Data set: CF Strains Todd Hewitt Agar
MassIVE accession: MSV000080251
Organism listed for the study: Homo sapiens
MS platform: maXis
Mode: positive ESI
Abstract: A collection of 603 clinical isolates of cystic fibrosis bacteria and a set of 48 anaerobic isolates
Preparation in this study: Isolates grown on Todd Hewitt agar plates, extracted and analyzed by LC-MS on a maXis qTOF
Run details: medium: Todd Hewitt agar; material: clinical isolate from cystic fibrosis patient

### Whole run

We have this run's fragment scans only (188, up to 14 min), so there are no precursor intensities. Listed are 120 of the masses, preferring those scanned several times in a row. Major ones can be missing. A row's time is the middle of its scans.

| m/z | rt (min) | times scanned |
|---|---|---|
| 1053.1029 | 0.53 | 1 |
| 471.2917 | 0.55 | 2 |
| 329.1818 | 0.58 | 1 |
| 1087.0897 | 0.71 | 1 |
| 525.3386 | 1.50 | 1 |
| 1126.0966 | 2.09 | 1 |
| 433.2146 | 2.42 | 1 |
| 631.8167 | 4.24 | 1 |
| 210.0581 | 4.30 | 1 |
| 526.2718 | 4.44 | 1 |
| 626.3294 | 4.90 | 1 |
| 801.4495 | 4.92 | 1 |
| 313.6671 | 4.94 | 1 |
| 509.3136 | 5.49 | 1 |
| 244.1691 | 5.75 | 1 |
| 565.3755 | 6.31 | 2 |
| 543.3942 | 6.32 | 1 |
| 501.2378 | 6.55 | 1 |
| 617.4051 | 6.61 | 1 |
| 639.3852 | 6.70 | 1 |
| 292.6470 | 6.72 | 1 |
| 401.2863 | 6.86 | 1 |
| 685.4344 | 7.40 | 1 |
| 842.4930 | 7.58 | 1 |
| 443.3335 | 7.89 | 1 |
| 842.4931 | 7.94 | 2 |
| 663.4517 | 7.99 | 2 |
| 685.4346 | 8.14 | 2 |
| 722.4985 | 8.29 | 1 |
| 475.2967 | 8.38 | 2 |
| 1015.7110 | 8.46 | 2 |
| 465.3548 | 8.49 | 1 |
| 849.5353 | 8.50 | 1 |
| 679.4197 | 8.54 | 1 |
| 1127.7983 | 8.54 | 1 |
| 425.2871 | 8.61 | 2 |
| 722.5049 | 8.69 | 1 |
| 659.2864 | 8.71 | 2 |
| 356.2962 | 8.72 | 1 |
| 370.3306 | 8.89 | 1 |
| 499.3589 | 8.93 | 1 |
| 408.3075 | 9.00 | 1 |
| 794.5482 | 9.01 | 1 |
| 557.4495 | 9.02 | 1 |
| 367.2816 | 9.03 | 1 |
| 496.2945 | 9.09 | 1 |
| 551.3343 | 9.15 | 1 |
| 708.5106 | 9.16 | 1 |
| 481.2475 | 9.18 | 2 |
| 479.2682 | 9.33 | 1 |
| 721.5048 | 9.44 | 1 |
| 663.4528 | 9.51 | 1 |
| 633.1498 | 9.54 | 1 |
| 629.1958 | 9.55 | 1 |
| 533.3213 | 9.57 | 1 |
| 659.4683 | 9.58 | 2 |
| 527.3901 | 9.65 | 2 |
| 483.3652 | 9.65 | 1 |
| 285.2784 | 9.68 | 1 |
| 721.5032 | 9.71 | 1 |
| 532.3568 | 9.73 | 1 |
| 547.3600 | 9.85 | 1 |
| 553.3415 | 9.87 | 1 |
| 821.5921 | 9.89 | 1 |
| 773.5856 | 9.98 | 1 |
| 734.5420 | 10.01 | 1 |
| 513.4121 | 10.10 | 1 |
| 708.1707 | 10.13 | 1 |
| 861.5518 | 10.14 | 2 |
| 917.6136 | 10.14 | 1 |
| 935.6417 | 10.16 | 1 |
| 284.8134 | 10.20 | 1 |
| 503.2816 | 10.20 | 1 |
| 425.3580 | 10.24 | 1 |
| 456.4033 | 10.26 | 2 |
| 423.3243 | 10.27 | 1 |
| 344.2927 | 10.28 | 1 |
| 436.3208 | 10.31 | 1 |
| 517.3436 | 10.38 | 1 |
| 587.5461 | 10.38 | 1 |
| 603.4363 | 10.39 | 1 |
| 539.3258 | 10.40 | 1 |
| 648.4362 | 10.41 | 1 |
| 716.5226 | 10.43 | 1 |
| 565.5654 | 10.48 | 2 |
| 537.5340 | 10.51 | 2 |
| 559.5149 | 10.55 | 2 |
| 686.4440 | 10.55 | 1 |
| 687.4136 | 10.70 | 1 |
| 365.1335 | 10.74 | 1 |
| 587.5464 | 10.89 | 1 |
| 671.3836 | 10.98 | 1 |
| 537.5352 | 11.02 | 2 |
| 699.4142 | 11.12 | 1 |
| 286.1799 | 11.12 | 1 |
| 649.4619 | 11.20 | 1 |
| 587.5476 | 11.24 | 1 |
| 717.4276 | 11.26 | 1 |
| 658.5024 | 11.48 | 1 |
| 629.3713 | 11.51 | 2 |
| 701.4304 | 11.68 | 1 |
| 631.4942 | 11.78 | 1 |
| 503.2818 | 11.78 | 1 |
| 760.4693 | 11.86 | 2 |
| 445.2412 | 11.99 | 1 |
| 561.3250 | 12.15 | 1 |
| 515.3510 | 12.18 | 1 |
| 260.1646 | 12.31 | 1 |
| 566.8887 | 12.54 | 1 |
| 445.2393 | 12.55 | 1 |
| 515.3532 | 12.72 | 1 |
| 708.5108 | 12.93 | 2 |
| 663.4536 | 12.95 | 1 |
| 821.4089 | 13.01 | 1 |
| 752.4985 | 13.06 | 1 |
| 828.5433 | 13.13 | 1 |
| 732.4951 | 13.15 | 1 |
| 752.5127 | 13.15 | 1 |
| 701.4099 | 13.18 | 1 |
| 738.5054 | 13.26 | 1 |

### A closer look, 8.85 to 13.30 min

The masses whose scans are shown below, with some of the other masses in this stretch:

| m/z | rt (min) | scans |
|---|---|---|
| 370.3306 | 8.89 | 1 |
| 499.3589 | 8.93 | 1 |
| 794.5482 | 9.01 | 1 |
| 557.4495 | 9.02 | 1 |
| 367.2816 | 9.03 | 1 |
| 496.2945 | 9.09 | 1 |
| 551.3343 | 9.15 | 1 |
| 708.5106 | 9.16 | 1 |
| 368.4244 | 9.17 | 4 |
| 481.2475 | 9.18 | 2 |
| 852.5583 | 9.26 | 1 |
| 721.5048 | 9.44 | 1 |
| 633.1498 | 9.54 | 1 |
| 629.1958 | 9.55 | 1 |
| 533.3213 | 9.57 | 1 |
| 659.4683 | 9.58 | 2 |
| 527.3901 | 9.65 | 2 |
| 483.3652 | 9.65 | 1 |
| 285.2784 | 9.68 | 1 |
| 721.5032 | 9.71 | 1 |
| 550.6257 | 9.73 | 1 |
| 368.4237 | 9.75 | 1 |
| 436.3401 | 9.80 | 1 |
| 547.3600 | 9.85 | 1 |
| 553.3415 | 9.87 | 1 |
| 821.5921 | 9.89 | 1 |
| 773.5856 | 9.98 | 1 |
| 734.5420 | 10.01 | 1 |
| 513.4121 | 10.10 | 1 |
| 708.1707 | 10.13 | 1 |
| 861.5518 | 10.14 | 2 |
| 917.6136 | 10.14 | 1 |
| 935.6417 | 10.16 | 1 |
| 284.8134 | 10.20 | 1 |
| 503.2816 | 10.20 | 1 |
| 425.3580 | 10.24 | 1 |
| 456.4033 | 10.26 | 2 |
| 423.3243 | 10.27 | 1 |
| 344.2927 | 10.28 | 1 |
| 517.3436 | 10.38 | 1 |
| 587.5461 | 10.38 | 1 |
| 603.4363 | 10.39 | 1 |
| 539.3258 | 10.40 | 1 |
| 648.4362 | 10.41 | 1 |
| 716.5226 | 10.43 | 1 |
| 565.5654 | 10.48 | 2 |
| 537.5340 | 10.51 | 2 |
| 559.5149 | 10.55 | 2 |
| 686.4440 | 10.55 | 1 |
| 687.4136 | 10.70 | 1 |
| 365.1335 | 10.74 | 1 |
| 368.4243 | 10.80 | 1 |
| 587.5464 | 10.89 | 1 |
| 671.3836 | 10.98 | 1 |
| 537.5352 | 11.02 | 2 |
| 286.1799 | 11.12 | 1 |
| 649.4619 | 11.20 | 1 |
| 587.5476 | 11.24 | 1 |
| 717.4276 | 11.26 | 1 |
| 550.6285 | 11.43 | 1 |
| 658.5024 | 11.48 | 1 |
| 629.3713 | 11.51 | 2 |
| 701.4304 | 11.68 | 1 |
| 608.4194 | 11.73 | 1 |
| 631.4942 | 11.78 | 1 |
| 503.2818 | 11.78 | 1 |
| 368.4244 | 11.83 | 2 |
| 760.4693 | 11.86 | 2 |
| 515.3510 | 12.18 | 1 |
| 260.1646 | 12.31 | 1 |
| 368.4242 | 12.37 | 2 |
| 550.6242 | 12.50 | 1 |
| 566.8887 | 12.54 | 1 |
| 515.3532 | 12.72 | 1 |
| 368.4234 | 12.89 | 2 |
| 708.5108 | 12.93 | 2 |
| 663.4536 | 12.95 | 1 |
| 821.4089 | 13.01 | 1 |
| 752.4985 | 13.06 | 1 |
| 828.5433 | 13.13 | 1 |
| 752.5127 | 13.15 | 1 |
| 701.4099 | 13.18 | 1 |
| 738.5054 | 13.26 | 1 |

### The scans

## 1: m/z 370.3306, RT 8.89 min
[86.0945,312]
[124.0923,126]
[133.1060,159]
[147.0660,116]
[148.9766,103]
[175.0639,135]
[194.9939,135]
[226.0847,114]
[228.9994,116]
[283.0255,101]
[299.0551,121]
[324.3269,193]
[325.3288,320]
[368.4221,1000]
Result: Ion formula probably C22H44NO3+. Some main peaks are unassigned, so the spectrum may be mixed.

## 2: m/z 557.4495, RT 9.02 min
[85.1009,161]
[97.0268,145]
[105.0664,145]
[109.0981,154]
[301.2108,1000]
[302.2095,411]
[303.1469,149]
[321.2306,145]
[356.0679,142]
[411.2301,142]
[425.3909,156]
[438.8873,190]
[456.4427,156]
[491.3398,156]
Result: Ion formula probably C31H61N2O6+. A better scan would help confirm this.

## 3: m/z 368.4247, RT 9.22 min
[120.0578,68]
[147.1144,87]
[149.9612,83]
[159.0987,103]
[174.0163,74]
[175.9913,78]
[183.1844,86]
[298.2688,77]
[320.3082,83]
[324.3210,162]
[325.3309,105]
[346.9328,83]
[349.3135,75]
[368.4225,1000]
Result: Ion formula probably C25H54N+.

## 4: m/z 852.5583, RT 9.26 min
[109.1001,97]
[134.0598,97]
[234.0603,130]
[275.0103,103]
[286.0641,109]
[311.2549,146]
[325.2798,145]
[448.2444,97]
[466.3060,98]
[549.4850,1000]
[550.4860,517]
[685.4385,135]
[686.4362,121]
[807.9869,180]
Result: Tentatively the lipid PI 34:2 (C43H79O13P, [M+NH4]+). Confidence 0.58.
Peak formulas, by exact mass: m/z 109.1001 C8H13+; m/z 234.0603 C8H12NO7+; m/z 311.2549 C19H35O3+; m/z 549.4850 C35H65O4+

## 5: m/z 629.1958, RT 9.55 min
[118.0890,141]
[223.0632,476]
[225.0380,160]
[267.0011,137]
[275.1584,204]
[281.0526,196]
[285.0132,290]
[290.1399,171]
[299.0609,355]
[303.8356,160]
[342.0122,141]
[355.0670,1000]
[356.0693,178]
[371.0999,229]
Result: No confident match or formula.

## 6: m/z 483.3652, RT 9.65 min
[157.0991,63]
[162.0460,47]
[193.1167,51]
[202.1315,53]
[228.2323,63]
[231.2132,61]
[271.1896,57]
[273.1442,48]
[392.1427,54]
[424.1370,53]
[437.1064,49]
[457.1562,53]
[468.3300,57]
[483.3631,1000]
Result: Ion formula probably C26H52NaO6+. Another ion of the same compound would help confirm this.

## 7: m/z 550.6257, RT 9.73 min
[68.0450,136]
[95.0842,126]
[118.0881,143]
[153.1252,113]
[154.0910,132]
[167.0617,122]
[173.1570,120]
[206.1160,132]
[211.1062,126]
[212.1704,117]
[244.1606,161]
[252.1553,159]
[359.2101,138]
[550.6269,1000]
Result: Ion formula probably C38H80N+. A better scan would help confirm this. Some main peaks are unassigned, so the spectrum may be mixed.

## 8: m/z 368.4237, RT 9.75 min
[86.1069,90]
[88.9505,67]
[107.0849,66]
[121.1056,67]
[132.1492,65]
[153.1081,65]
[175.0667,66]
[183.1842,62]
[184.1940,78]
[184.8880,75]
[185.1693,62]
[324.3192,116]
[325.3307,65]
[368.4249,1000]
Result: Ion formula probably C25H54N+. A better scan would help confirm this.

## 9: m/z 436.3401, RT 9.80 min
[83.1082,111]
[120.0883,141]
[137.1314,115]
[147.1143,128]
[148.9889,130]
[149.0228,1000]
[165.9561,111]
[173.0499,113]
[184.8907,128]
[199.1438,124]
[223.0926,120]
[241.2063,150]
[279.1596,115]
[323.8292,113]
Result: Ion formula probably C26H46NO4+. Some main peaks are unassigned, so the spectrum may be mixed.

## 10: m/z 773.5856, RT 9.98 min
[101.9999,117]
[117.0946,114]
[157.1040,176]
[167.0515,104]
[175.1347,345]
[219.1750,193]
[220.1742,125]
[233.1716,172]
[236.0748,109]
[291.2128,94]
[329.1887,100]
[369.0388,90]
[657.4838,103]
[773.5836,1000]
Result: Not annotated.

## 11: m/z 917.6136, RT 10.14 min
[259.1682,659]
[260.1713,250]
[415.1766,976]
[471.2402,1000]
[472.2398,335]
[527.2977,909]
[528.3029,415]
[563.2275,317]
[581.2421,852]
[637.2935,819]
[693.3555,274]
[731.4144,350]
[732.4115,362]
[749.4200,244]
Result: [M+H]+ of C56H84O10; best candidate, uncertain: CC(C)(C)c1cc(CCC(=O)OCC(CO)(COC(=O)CCc2cc(C(C)(C)C)c(O)c(C(C)(C)C)c2)COC(=O)CCc2cc(C(C)(C)C)c(O)c(C(C)(C)C)c2)cc(C(C)(C)C)c1O. A better scan would help confirm this. Confidence 0.68.
Peak formulas, by exact mass: m/z 259.1682 C17H23O2+; m/z 415.1766 C23H27O7+; m/z 471.2402 C27H35O7+; m/z 527.2977 C31H43O7+; m/z 563.2275 C32H35O9+; m/z 637.2935 C36H45O10+; m/z 693.3555 C40H53O10+; m/z 731.4144 C44H59O9+ loss of C12H26O; m/z 749.4200 C44H61O10+ loss of C12H24
Possible structures for C56H84O10 [M+H]+ (probability): CC(C)(C)c1cc(CCC(=O)OCC(CO)(COC(=O)CCc2cc(C(C)(C)C)c(O)c(C(C)(C)C)c2)COC(=O)CCc2cc(C(C)(C)C)c(O)c(C(C)(C)C)c2)cc(C(C)(C)C)c1O, p=0.68; other, p=0.32

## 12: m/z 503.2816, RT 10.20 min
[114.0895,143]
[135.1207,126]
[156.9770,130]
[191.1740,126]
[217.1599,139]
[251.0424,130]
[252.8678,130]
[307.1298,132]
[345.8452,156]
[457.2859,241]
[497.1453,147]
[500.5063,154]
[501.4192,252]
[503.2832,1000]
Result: Ion formula probably C21H39N6O8+. The call may need more than this one scan.

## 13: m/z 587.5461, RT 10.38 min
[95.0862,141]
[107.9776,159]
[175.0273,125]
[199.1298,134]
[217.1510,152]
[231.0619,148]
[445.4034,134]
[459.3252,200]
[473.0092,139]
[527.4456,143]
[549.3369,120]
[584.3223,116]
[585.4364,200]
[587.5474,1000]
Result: Ion formula probably C36H72N2NaO2+. Another ion of the same compound would help confirm this. Some main peaks are unassigned, so the spectrum may be mixed.

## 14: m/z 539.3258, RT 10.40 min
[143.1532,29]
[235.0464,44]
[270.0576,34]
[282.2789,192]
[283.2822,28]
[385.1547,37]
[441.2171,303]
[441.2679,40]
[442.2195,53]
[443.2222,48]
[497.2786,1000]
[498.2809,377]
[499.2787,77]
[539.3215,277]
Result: Ion C31H49NaO4P+, likely [M+Na]+ of C31H49O4P; structure open. Confidence 0.88. Likely class: Organic phosphoric acids and derivatives. Another ion of the same compound would help confirm this.
Peak formulas, by exact mass: m/z 441.2171 C24H35NaO4P+ loss of C7H14; m/z 497.2786 C28H43NaO4P+ loss of C3H6; m/z 539.3215 C31H49NaO4P+ (precursor)

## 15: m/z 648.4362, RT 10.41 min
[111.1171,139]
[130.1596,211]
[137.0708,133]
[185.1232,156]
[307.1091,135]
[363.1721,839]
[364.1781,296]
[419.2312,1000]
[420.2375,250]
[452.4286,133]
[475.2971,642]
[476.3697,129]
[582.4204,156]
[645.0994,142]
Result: By mass alone: 130.1596 C8H20N+, 111.1171 C8H15+.

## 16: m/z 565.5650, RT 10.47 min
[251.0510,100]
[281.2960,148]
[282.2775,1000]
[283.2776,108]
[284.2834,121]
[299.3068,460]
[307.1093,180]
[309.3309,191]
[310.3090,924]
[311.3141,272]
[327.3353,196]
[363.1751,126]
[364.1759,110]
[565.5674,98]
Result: Ion formula probably C36H73N2O2+. Confidence 0.58.
Peak formulas, by exact mass: m/z 281.2960 C18H37N2+; m/z 282.2775 C18H36NO+; m/z 299.3068 C18H39N2O+; m/z 310.3090 C20H40NO+; m/z 327.3353 C20H43N2O+; m/z 565.5674 C36H73N2O2+ (precursor)
Possible structures for C36H72N2O2 [M+H]+ (probability): N-[2-(hexadecanoylamino)ethyl]octadecanamide, CCCCCCCCCCCCCCCCCC(=O)NCCNC(=O)CCCCCCCCCCCCCCC, p=0.29; N-[4-(hexadecanoylamino)butyl]hexadecanamide, CCCCCCCCCCCCCCCC(=O)NCCCCNC(=O)CCCCCCCCCCCCCCC, p=0.09; other, p=0.62

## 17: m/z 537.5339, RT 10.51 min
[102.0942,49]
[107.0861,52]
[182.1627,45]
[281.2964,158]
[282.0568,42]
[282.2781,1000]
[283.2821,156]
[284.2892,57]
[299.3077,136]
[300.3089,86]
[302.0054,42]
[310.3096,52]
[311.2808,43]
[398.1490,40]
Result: Ion C34H69N2O2+, likely [M+H]+ of C34H68N2O2; structure open. A better scan would help confirm this. Confidence 0.72.
Peak formulas, by exact mass: m/z 107.0861 C8H11+; m/z 281.2964 C18H37N2+; m/z 282.2781 C18H36NO+; m/z 310.3096 C20H40NO+
Possible structures for C34H68N2O2 [M+H]+ (probability): N-[2-(hexadecanoylamino)ethyl]hexadecanamide, CCCCCCCCCCCCCCCC(=O)NCCNC(=O)CCCCCCCCCCCCCCC, p=0.15; other, p=0.85

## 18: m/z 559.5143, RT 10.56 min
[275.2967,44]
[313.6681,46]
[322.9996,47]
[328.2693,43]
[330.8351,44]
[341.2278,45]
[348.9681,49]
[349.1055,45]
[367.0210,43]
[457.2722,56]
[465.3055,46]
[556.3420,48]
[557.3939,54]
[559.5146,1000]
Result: Elutes with scan 17, and the two masses fit one molecule, C34H68N2O2, as [M+H]+ there and [M+Na]+ here. The ion is then C34H68N2NaO2+.

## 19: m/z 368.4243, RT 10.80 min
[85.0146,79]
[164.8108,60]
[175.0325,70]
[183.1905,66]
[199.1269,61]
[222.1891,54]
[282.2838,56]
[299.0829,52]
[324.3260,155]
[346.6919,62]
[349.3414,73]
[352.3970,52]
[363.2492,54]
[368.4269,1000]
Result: Ion formula probably C25H54N+. A better scan would help confirm this.

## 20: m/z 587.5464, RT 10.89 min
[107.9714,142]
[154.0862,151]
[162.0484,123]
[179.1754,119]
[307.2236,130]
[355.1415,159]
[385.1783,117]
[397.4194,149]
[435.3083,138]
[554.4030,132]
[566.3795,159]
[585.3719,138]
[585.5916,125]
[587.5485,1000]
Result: Ion formula probably C36H72N2NaO2+. Another ion of the same compound would help confirm this. Some main peaks are unassigned, so the spectrum may be mixed.

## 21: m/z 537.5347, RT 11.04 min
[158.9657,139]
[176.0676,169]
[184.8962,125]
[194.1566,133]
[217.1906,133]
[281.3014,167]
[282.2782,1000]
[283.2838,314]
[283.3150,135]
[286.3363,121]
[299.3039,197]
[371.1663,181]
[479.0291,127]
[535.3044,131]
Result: Ion formula probably C34H69N2O2+. Some main peaks are unassigned, so the spectrum may be mixed.

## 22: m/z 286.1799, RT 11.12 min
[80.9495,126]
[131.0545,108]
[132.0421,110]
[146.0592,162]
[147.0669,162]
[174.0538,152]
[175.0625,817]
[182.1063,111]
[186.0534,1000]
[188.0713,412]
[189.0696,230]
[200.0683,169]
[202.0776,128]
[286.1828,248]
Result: Ion C18H24NO2+, likely [M+H]+ of C18H23NO2; structure open. Confidence 0.82.
Peak formulas, by exact mass: m/z 146.0592 C9H8NO+ loss of C9H16O; m/z 174.0538 C10H8NO2+ loss of C8H16; m/z 186.0534 C11H8NO2+ loss of C7H16; m/z 188.0713 C11H10NO2+ loss of C7H14; m/z 200.0683 C12H10NO2+ loss of C6H14
Possible structures for C18H23NO2 [M+H]+ (probability): 1-hydroxy-2-(non-1-en-1-yl)quinolin-4-one, CCCCCCCC=Cc1cc(=O)c2ccccc2n1O, p=0.20; other, p=0.80

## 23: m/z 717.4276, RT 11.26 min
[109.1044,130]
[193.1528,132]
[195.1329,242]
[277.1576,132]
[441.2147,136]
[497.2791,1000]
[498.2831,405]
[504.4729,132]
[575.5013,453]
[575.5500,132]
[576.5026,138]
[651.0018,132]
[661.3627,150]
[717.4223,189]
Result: Losses from the precursor: C4H8 to 661.3627.

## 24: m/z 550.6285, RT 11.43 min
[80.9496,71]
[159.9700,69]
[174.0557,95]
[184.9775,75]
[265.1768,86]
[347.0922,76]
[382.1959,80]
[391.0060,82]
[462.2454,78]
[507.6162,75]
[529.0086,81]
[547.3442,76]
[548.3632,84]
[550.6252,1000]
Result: Ion formula probably C38H80N+.

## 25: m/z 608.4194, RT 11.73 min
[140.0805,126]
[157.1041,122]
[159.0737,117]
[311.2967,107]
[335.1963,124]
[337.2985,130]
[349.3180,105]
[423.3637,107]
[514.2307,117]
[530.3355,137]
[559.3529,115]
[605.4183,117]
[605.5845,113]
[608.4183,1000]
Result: Ion formula probably C38H55N3NaO2+. Another ion of the same compound would help confirm this.

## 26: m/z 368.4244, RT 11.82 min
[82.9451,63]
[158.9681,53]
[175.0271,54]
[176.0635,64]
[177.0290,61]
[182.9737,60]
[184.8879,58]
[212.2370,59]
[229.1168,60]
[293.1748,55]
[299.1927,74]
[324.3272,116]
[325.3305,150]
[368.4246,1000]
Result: Ion formula probably C25H54N+.

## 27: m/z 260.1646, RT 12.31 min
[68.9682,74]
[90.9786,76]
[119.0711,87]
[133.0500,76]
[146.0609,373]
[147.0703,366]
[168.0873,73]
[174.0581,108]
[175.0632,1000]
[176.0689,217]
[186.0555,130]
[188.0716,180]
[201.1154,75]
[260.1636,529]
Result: [M+H]+ of C16H21NO2; probably 2-heptyl-3-hydroxy-4(1H)-Quinolone, CCCCCCCc1nc2ccccc2c(O)c1O or a near isomer. Confidence 0.75.
Peak formulas, by exact mass: m/z 146.0609 C9H8NO+ loss of C7H14O; m/z 188.0716 C11H10NO2+ loss of C5H12
Possible structures for C16H21NO2 [M+H]+ (probability): 2-heptyl-3-hydroxy-4(1H)-Quinolone, CCCCCCCc1nc2ccccc2c(O)c1O, p=0.43; other, p=0.57

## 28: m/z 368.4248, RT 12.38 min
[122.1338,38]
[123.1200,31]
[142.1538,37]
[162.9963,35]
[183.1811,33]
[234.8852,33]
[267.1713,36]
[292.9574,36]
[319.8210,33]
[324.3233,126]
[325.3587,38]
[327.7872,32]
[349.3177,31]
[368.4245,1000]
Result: Ion formula probably C25H54N+. A better scan would help confirm this.

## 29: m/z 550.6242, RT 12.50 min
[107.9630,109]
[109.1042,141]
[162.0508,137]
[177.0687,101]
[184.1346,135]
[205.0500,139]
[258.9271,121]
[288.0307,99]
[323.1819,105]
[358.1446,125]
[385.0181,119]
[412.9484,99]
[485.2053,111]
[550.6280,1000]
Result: Ion formula probably C38H80N+. A better scan would help confirm this.

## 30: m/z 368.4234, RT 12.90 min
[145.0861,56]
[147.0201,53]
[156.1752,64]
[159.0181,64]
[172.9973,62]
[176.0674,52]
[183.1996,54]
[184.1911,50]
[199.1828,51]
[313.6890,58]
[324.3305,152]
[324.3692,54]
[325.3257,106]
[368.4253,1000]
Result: Ion formula probably C25H54N+. A better scan would help confirm this.

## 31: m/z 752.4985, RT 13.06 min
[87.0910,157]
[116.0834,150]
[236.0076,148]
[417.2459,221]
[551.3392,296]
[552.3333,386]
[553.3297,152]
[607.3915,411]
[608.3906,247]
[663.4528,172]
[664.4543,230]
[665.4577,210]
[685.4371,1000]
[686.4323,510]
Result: By mass alone: 87.0910 C4H11N2+.

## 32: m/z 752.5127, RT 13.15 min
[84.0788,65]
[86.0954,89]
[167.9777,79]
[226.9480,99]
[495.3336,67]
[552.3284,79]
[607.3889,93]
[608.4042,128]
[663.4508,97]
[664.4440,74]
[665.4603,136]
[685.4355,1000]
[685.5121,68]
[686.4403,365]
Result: Ion formula probably C40H76NNaO8P+. Another ion of the same compound would help confirm this. Some main peaks are unassigned, so the spectrum may be mixed.

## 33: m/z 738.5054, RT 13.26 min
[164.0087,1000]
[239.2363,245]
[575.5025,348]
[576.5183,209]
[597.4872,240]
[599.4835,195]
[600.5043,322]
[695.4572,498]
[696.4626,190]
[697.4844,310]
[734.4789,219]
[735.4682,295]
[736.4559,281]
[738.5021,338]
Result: Ion formula probably C39H74NNaO8P+. A better scan would help confirm this.

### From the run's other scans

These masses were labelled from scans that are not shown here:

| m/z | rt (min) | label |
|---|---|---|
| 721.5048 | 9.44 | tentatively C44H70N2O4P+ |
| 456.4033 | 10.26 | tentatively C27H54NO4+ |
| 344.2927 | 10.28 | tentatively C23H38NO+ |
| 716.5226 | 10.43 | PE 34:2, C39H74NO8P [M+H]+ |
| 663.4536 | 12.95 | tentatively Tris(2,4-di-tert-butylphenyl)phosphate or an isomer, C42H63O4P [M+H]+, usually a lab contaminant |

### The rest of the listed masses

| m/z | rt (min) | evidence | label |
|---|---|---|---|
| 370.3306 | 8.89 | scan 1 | tentatively C22H44NO3+ (the spectrum may be mixed) |
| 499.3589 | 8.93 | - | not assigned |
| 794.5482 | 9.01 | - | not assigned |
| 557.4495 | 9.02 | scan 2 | tentatively C31H61N2O6+ |
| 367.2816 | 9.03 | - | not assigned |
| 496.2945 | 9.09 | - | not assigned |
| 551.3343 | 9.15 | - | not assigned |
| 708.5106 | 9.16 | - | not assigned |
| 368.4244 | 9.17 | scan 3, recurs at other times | tentatively C25H54N+ (perhaps background, or a peak's tail) |
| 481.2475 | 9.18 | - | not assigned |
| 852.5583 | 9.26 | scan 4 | tentatively PI 34:2, C43H79O13P [M+NH4]+ |
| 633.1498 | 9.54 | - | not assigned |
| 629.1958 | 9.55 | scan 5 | not assigned |
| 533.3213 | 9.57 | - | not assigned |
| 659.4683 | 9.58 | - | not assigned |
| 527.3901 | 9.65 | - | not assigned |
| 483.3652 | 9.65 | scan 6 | tentatively C26H52NaO6+ |
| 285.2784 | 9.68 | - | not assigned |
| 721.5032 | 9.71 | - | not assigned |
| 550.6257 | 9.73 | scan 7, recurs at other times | tentatively C38H80N+ (the spectrum may be mixed) (perhaps background, or a peak's tail) |
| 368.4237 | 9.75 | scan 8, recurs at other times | tentatively C25H54N+ (perhaps background, or a peak's tail) |
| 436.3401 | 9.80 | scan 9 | tentatively C26H46NO4+ (the spectrum may be mixed) |
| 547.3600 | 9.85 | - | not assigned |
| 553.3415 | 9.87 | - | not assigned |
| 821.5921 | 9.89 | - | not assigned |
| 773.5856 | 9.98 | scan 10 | not assigned |
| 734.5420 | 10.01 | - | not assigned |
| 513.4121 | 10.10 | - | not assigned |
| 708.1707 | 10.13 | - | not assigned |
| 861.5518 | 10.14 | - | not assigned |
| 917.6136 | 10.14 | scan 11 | tentatively CC(C)(C)c1cc(CCC(=O)OCC(CO)(COC(=O)CCc2cc(C(C)(C)C)c(O)c(C(C)(C)C)c2)COC(=O)CCc2cc(C(C)(C)C)c(O)c(C(C)(C)C)c2)cc(C(C)(C)C)c1O, C56H84O10 [M+H]+, usually a lab contaminant |
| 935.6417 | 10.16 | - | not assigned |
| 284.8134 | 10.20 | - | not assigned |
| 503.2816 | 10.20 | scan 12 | tentatively C21H39N6O8+ |
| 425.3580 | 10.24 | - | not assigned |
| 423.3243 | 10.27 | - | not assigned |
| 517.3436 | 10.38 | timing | probably [M+H]+ of the molecule that gives 539.3258 (C31H49O4P) |
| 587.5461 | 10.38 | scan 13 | tentatively C36H72N2NaO2+ (the spectrum may be mixed) |
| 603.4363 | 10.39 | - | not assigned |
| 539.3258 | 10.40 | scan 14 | probably C31H49O4P [M+Na]+ |
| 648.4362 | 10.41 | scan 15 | not assigned |
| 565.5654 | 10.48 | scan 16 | tentatively C36H73N2O2+ |
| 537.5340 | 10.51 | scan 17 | probably C34H68N2O2 [M+H]+ |
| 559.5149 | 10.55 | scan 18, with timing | probably [M+Na]+ of the molecule that gives 537.5340 (C34H68N2O2) |
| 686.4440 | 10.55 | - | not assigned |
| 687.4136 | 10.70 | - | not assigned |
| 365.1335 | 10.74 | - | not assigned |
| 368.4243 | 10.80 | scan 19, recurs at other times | tentatively C25H54N+ (perhaps background, or a peak's tail) |
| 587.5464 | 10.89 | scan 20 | tentatively C36H72N2NaO2+ (the spectrum may be mixed) |
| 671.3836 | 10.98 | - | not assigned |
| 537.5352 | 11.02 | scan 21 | tentatively C34H69N2O2+ (the spectrum may be mixed) |
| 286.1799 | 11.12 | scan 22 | probably C18H23NO2 [M+H]+ |
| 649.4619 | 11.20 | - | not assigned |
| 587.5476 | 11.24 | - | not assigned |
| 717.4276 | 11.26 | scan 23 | not assigned |
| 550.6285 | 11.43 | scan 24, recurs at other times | tentatively C38H80N+ (perhaps background, or a peak's tail) |
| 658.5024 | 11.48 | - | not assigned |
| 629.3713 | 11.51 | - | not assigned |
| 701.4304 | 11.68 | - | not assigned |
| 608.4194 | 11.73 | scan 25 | tentatively C38H55N3NaO2+ |
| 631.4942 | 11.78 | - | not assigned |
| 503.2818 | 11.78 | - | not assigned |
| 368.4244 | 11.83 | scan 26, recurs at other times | tentatively C25H54N+ (perhaps background, or a peak's tail) |
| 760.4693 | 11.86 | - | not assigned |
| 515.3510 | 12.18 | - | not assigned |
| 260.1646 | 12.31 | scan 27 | likely 2-heptyl-3-hydroxy-4(1H)-Quinolone or an isomer, C16H21NO2 [M+H]+ |
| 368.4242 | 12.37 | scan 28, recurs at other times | tentatively C25H54N+ (perhaps background, or a peak's tail) |
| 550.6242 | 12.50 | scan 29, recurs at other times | tentatively C38H80N+ (perhaps background, or a peak's tail) |
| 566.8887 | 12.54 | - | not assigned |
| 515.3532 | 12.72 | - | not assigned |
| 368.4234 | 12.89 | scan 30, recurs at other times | tentatively C25H54N+ (perhaps background, or a peak's tail) |
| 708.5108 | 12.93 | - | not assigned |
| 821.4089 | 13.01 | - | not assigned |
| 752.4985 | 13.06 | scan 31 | not assigned |
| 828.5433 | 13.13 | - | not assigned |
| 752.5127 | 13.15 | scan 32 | tentatively C40H76NNaO8P+ (the spectrum may be mixed) |
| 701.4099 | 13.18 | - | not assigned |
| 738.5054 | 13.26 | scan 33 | tentatively C39H74NNaO8P+ |

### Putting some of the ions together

- At 10.40 min, 2 masses probably come from one molecule, C31H49O4P: 539.3258 [M+Na]+ and 517.3436 [M+H]+.
- At 10.51 min, 2 masses probably come from one molecule, C34H68N2O2: 537.5340 [M+H]+ and 559.5149 [M+Na]+.